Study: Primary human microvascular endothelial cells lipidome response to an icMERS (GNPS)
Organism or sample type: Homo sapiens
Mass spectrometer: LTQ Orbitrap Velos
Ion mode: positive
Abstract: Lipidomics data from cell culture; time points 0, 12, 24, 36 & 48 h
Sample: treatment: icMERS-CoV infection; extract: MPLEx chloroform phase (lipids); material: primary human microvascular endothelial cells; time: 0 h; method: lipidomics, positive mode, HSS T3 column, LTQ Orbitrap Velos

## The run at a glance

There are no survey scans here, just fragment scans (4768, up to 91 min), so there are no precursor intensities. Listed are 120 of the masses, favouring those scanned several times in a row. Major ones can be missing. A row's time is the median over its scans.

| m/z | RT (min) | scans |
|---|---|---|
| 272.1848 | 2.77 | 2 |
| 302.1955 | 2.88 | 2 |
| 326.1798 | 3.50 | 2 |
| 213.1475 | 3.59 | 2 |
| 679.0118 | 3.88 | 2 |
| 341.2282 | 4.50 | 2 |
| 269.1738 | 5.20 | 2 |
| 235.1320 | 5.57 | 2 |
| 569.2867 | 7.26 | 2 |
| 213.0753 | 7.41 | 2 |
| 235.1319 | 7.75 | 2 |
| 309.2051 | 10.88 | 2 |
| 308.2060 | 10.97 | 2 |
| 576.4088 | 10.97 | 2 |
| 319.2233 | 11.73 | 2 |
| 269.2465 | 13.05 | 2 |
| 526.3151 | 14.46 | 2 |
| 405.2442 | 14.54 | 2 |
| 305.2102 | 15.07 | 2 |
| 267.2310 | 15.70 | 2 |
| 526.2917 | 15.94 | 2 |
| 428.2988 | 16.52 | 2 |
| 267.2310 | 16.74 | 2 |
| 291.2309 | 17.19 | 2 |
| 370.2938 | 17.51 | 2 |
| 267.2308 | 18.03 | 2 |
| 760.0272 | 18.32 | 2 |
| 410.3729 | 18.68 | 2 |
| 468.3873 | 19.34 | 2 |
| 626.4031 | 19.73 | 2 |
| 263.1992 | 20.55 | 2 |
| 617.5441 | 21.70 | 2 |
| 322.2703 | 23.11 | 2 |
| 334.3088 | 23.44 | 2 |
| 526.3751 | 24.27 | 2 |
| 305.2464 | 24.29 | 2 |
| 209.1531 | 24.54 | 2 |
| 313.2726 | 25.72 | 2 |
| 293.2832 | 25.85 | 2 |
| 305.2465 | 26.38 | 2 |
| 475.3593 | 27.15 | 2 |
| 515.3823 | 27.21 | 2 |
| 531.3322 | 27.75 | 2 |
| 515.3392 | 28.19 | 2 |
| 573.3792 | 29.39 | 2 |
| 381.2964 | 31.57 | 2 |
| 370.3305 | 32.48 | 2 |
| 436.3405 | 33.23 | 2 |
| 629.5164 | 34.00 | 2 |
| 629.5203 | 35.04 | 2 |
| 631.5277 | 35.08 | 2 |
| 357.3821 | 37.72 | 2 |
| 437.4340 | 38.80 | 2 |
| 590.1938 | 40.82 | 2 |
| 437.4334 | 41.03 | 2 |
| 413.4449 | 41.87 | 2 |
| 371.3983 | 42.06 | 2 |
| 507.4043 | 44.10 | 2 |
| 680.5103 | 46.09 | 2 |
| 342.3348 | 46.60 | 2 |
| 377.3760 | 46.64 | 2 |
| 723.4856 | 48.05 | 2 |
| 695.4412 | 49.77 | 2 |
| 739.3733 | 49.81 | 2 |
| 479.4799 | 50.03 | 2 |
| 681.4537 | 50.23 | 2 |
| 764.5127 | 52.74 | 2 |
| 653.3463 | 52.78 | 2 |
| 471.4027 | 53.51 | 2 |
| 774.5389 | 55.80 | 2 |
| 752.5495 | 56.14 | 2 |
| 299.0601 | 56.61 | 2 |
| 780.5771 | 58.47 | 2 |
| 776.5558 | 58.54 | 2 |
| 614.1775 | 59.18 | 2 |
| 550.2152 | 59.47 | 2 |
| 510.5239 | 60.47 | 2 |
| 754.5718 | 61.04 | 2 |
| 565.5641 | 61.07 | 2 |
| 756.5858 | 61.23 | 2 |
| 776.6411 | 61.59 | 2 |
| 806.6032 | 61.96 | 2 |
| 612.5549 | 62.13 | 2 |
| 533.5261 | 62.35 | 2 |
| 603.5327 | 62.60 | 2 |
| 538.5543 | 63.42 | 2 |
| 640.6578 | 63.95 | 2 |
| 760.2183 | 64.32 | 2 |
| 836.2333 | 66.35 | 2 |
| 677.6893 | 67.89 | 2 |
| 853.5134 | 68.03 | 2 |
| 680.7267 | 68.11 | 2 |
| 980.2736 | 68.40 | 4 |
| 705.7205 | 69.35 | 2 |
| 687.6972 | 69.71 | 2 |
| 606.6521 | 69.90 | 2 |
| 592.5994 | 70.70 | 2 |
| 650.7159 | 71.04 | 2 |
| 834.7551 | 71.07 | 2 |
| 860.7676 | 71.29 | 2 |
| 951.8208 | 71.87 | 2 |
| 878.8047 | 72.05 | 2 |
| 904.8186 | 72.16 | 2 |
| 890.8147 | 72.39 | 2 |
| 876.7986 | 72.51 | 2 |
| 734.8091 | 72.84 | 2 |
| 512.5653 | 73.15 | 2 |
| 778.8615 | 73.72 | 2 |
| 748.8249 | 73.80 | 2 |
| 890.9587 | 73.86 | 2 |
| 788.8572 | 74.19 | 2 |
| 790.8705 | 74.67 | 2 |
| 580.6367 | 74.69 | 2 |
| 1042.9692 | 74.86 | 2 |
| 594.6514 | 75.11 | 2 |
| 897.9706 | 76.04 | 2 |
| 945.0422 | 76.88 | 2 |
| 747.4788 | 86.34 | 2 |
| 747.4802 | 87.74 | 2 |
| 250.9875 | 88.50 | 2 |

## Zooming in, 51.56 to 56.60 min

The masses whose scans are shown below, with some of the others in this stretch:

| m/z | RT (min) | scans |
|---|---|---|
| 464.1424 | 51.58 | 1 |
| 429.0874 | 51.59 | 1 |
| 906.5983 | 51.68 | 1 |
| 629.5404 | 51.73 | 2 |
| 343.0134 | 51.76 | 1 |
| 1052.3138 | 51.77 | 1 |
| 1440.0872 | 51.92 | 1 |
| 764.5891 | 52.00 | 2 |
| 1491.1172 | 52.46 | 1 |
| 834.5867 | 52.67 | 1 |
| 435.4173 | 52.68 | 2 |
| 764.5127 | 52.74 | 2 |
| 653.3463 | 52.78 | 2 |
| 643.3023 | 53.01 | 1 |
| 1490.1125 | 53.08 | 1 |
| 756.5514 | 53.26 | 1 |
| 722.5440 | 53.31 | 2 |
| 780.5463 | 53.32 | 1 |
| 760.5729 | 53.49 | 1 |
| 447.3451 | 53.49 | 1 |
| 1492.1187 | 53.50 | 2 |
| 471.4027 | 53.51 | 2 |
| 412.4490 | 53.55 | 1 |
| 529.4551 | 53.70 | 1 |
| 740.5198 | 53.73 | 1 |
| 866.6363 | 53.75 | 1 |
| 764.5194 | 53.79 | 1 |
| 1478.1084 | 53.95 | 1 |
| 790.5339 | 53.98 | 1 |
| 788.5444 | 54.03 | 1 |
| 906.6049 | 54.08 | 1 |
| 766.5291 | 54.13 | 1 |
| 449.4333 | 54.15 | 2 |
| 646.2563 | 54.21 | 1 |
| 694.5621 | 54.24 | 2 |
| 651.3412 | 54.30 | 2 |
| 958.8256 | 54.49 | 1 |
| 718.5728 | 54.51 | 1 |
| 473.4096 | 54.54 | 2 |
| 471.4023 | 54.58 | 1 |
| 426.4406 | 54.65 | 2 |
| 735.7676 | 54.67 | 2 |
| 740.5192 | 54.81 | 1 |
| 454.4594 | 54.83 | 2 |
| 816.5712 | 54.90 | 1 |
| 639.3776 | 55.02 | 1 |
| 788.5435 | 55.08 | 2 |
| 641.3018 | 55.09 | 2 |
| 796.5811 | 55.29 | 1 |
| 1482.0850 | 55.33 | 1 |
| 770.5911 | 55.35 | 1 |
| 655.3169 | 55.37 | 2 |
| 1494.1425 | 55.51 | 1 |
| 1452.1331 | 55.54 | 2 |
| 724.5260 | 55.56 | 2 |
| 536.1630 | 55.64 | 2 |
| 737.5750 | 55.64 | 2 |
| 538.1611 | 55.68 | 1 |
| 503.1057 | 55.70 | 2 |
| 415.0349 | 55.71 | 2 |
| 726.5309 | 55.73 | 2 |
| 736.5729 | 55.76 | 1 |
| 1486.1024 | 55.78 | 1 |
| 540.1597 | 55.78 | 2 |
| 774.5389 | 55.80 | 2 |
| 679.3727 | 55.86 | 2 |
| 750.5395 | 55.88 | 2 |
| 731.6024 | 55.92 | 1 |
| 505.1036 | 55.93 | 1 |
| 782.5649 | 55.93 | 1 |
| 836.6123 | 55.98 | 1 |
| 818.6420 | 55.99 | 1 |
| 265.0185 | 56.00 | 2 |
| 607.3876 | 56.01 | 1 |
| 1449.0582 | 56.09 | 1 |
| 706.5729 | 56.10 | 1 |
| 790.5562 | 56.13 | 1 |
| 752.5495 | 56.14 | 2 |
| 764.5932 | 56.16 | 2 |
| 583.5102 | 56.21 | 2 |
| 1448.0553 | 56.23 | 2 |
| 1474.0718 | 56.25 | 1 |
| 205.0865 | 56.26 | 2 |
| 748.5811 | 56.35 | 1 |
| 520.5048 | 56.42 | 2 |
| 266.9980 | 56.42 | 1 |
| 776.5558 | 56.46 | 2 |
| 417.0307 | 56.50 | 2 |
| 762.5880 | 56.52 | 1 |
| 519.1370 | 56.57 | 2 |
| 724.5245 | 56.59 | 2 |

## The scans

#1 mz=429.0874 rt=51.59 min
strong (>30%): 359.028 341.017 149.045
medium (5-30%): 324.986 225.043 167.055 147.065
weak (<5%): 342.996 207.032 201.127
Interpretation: Reads as siloxane background ion.

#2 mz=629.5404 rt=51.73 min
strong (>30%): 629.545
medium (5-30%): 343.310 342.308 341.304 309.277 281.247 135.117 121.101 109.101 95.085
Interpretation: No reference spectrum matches. No confident formula. Small ions: 135.117 C10H15+, 121.101 C9H13+, 109.101 C8H13+, 95.085 C7H11+.

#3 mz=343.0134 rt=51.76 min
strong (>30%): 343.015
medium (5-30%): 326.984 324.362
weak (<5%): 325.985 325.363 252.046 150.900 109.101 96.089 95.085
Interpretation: Reads as inorganic or metal-containing ion.

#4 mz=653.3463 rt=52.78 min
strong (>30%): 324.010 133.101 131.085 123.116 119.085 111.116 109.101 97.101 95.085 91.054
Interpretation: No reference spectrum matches. No confident formula. Small ions: 133.101 C10H13+, 131.085 C10H11+, 123.116 C9H15+, 119.085 C9H11+, 111.116 C8H15+, 109.101 C8H13+, 97.101 C7H13+, 95.085 C7H11+, 91.054 C7H7+.

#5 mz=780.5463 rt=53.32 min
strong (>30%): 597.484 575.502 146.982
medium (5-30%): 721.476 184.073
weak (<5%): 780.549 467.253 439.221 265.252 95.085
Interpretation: Likely formula C42H80NO8P ([M+Na]+, ion C42H80NNaO8P+).
Peak formulas, by exact mass: 146.982 C2H5NaO4P+ | 575.502 C37H67O4+ | 721.476 C39H71NaO8P+ (loss of C3H9N) | 780.549 precursor

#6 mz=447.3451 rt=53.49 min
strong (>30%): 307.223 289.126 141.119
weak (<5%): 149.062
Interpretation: Best ion formula, uncertain: C28H47O4+. Some main peaks are unassigned, so the spectrum may be mixed.

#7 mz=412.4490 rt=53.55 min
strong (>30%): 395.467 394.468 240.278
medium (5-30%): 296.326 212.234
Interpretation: Best ion formula, uncertain: C27H58NO+. A better scan would help confirm this.

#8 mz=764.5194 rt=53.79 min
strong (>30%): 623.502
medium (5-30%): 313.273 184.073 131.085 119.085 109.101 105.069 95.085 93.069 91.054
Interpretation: The ion is C43H75NO8P+. Class: Glycerophospholipids.
Peak formulas, by exact mass: 91.054 C7H7+ | 93.069 C7H9+ | 95.085 C7H11+ | 105.069 C8H9+ | 109.101 C8H13+ | 119.085 C9H11+ | 131.085 C10H11+ | 184.073 C5H15NO4P+ | 313.273 C19H37O3+ | 623.502 C41H67O4+

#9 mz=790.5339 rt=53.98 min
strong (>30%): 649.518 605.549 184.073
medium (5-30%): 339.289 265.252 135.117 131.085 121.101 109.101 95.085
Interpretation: Best ion formula, uncertain: C45H77NO8P+. A better scan would help confirm this.
Peak formulas, by exact mass: 95.085 C7H11+ | 109.101 C8H13+ | 121.101 C9H13+ | 131.085 C10H11+ | 135.117 C10H15+ | 184.073 C5H15NO4P+ | 265.252 C18H33O+ | 339.289 C21H39O3+ | 605.549 C39H73O4+ | 649.518 C43H69O4+

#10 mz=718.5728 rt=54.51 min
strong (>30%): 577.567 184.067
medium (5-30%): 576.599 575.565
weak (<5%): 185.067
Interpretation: Best ion formula, uncertain: C40H81NO7P+. Some main peaks are unassigned, so the spectrum may be mixed.

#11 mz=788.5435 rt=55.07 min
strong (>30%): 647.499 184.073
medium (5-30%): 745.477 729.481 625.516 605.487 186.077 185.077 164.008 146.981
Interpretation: Likely the lipid PS 36:2 (C42H78NO10P, [M+H]+).
Peak formulas, by exact mass: 184.073 C5H15NO4P+ | 605.487 C34H70O6P+ | 647.499 C36H72O7P+

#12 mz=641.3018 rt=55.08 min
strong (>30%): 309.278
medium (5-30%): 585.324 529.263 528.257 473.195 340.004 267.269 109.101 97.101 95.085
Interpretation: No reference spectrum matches. No confident formula. Small ions: 109.101 C8H13+, 97.101 C7H13+, 95.085 C7H11+.

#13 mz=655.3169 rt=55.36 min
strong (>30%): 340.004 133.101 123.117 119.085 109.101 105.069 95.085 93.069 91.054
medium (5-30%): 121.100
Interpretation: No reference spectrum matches. Candidate ion formulas, none certain: C29H51O16+, score 0.40. Small ions: 133.101 C10H13+, 123.117 C9H15+, 121.100 C9H13+, 119.085 C9H11+, 109.101 C8H13+, 105.069 C8H9+, 95.085 C7H11+, 93.069 C7H9+, 91.054 C7H7+.

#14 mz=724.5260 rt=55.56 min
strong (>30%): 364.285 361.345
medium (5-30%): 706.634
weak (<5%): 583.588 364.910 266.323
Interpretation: The ion is C41H75NO7P+. A better scan would help confirm this.
Peak formulas, by exact mass: 361.345 C25H45O+ | 364.285 C22H38NO3+

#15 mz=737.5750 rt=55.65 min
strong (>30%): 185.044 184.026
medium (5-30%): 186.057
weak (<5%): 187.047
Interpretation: Best ion formula, uncertain: C39H82N2O8P+. A better scan would help confirm this.

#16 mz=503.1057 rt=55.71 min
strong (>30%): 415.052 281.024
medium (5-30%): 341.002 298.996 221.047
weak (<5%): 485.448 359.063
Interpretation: Reads as siloxane background ion. A better scan would help confirm this.

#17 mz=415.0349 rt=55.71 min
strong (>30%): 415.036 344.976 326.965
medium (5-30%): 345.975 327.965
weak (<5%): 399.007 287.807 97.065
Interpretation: Reads as inorganic or metal-containing ion.

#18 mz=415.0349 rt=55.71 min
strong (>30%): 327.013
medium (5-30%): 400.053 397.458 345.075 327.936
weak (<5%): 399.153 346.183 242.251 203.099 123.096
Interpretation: Reads as inorganic or metal-containing ion. A better scan would help confirm this.

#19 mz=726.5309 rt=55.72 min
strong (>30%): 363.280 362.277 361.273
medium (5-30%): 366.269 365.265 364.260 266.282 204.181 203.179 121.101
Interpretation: Best ion formula, uncertain: C41H75NO7P+. The selected precursor is its M+2 isotope peak.

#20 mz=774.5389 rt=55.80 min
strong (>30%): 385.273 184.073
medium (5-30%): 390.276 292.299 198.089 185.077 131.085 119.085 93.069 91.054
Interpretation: The ion is C45H77NO7P+. Class: Glycerophospholipids.
Peak formulas, by exact mass: 91.054 C7H7+ | 93.069 C7H9+ | 119.085 C9H11+ | 131.085 C10H11+ | 184.073 C5H15NO4P+ | 198.089 C6H17NO4P+ | 292.299 C20H38N+ | 385.273 C25H37O3+ | 390.276 C20H41NO4P+

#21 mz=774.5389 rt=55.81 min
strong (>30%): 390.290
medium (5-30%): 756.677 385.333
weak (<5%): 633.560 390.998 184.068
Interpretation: The ion is C45H77NO7P+. Class: Glycerophospholipids. A better scan would help confirm this.
Peak formulas, by exact mass: 385.333 C26H43NO+• | 633.560 C44H73O2+

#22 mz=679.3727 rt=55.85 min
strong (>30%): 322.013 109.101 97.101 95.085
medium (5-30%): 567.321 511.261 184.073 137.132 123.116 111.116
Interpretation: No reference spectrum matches. No confident formula. Small ions: 137.132 C10H17+, 123.116 C9H15+, 111.116 C8H15+, 109.101 C8H13+, 97.101 C7H13+, 95.085 C7H11+.

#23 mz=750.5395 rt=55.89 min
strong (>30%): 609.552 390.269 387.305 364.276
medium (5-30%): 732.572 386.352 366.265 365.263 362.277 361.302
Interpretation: Best ion formula, uncertain: C43H77NO7P+. Class: Glycerophospholipids.
Peak formulas, by exact mass: 387.305 C29H39+

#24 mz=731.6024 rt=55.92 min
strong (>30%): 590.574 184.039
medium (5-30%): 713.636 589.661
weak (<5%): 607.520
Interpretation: Best ion formula, uncertain: C41H84N2O6P+.

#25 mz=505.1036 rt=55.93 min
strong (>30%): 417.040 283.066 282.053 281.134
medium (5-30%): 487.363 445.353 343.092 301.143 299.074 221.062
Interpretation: Reads as siloxane background ion. A better scan would help confirm this.

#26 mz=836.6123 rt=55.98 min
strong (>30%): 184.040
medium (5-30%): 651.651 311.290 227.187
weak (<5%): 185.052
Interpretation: Best ion formula, uncertain: C48H87NO8P+.
Peak formulas, by exact mass: 184.040 C11H6NO2+

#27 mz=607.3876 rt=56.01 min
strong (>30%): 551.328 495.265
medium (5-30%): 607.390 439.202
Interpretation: Likely formula C38H55O4P ([M+H]+, ion C38H56O4P+).
Peak formulas, by exact mass: 439.202 C26H32O4P+ | 495.265 C30H40O4P+ | 551.328 C34H48O4P+ (loss of C4H8) | 607.390 precursor
Possible structures for C38H55O4P [M+H]+ (probability): CC(C)(C)c1ccc(OP(=O)(Oc2ccc(C(C)(C)C)cc2C(C)(C)C)Oc2ccc(C(C)(C)C)cc2C(C)(C)C)cc1 (in silico), p=0.16 | (2-tert-butylphenyl) bis(2,4-ditert-butylphenyl) phosphate, CC(C)(C)c1ccc(OP(=O)(Oc2ccccc2C(C)(C)C)Oc2ccc(C(C)(C)C)cc2C(C)(C)C)c(C(C)(C)C)c1, p=0.04 | none of these, p=0.80

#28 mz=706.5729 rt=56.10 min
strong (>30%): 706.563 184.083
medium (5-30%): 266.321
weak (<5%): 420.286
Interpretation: Best ion formula, uncertain: C39H81NO7P+. A better scan would help confirm this.

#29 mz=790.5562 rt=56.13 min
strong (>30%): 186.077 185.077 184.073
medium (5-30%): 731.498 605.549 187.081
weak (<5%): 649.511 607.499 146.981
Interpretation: Likely formula C42H80NO10P ([M+H]+, ion C42H81NO10P+). A better scan would help confirm this.
Peak formulas, by exact mass: 184.073 C5H15NO4P+ | 605.549 C39H73O4+

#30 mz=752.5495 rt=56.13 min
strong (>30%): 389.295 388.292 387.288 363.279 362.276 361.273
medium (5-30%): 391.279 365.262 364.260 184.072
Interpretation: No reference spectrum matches. No confident formula.

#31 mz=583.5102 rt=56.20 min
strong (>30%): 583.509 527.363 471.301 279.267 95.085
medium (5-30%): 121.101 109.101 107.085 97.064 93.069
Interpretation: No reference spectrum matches. No confident formula. Small ions: 121.101 C9H13+, 109.101 C8H13+, 107.085 C8H11+, 97.064 C6H9O+, 95.085 C7H11+, 93.069 C7H9+.

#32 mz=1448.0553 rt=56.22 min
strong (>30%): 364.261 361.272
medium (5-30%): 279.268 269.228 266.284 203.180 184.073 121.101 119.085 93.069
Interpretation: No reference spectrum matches. No confident formula. Small ions: 121.101 C9H13+, 119.085 C9H11+, 93.069 C7H9+.

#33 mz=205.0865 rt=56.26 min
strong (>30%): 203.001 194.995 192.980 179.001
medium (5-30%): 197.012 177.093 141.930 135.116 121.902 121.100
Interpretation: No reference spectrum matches. No confident formula. Mass differences fit CO to 177.093.

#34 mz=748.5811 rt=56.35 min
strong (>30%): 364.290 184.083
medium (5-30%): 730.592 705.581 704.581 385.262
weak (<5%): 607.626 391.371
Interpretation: Best ion formula, uncertain: C41H83NO8P+. A better scan would help confirm this.

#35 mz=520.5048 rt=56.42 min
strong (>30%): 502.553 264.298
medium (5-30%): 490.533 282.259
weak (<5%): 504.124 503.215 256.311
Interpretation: The ion is C34H66NO2+. A better scan would help confirm this. Some main peaks are unassigned, so the spectrum may be mixed.

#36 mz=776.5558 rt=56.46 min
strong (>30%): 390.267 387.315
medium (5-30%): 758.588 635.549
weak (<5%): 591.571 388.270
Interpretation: The ion is C45H79NO7P+. A better scan would help confirm this.
Peak formulas, by exact mass: 635.549 C40H76O3P+

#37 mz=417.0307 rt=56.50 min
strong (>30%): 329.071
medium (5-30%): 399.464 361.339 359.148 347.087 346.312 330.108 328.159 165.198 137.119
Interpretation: Reads as inorganic or metal-containing ion. A better scan would help confirm this.

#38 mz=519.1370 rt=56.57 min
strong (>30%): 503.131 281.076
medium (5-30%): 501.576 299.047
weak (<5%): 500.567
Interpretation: Reads as siloxane background ion. A better scan would help confirm this.

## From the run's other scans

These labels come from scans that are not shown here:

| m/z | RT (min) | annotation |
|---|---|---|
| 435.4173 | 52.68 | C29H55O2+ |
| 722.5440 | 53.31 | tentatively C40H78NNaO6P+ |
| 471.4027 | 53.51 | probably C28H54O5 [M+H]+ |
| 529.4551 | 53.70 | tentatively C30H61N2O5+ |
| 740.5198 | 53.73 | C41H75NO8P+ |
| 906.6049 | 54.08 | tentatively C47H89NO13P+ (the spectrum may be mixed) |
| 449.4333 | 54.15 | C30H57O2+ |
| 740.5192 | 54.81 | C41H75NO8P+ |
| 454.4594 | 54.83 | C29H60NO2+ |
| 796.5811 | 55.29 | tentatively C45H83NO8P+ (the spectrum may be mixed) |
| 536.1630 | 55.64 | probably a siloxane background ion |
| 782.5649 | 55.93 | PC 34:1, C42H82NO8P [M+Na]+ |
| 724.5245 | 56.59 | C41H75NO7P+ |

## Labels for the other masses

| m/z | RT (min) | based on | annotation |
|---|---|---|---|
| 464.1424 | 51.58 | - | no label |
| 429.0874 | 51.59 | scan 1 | probably a siloxane background ion |
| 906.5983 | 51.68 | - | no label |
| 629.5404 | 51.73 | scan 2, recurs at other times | no label (perhaps background, or a peak's tail) |
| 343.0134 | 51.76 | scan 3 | probably an inorganic or metal-containing ion |
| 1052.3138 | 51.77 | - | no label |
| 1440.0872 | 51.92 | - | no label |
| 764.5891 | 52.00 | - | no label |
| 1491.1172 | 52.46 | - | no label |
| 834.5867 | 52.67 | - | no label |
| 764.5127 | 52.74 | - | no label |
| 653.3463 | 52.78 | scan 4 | no label |
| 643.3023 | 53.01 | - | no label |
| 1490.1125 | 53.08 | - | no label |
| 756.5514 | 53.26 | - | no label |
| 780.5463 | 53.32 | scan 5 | probably C42H80NO8P [M+Na]+ |
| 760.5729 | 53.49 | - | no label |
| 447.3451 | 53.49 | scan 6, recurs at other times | tentatively C28H47O4+ (the spectrum may be mixed) (perhaps background, or a peak's tail) |
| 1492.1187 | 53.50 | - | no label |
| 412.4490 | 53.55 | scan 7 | tentatively C27H58NO+ |
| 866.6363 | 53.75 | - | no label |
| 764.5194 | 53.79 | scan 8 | C43H75NO8P+ |
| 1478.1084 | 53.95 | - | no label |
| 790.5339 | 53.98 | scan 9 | tentatively C45H77NO8P+ |
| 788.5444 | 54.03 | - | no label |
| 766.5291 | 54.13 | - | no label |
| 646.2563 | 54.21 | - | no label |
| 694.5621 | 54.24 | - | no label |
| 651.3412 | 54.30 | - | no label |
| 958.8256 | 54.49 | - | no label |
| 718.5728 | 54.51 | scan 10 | tentatively C40H81NO7P+ (the spectrum may be mixed) |
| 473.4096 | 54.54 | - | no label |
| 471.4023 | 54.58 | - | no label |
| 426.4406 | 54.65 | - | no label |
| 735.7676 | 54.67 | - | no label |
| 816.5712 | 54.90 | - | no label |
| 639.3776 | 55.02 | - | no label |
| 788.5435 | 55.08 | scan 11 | likely PS 36:2, C42H78NO10P [M+H]+ |
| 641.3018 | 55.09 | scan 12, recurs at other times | no label (perhaps background, or a peak's tail) |
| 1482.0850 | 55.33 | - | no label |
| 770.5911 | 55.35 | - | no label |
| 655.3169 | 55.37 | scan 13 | no label |
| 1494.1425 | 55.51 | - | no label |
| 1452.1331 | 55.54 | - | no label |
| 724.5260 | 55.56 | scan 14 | probably C41H75NO7P+ |
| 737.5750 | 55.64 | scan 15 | tentatively C39H82N2O8P+ |
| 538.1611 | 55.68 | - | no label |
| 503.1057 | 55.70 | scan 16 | probably a siloxane background ion |
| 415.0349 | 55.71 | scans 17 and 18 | probably an inorganic or metal-containing ion |
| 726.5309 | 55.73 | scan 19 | perhaps an isotope peak of C41H75NO7P+ |
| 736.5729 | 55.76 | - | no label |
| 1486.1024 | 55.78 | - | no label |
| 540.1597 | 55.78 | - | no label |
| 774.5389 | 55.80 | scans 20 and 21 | C45H77NO7P+ |
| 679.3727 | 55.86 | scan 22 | no label |
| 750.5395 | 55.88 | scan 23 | tentatively C43H77NO7P+ |
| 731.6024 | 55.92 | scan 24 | tentatively C41H84N2O6P+ |
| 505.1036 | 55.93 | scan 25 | probably a siloxane background ion |
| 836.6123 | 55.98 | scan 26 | tentatively C48H87NO8P+ |
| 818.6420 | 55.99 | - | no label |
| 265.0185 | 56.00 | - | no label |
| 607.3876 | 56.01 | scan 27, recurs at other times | probably C38H55O4P [M+H]+ (perhaps background, or a peak's tail) |
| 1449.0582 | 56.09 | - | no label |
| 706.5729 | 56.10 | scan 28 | tentatively C39H81NO7P+ |
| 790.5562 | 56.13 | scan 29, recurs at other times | probably C42H80NO10P [M+H]+ (perhaps background, or a peak's tail) |
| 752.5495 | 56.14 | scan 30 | no label |
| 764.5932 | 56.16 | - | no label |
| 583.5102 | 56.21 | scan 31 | no label |
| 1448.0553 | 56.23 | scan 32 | no label |
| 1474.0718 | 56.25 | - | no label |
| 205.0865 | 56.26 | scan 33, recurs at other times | no label (perhaps background, or a peak's tail) |
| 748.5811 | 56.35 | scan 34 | tentatively C41H83NO8P+ |
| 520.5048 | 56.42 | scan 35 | probably C34H66NO2+ (the spectrum may be mixed) |
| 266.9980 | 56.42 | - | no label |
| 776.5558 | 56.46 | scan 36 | probably C45H79NO7P+ |
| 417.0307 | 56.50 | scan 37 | probably an inorganic or metal-containing ion |
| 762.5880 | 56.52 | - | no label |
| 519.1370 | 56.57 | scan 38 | probably a siloxane background ion |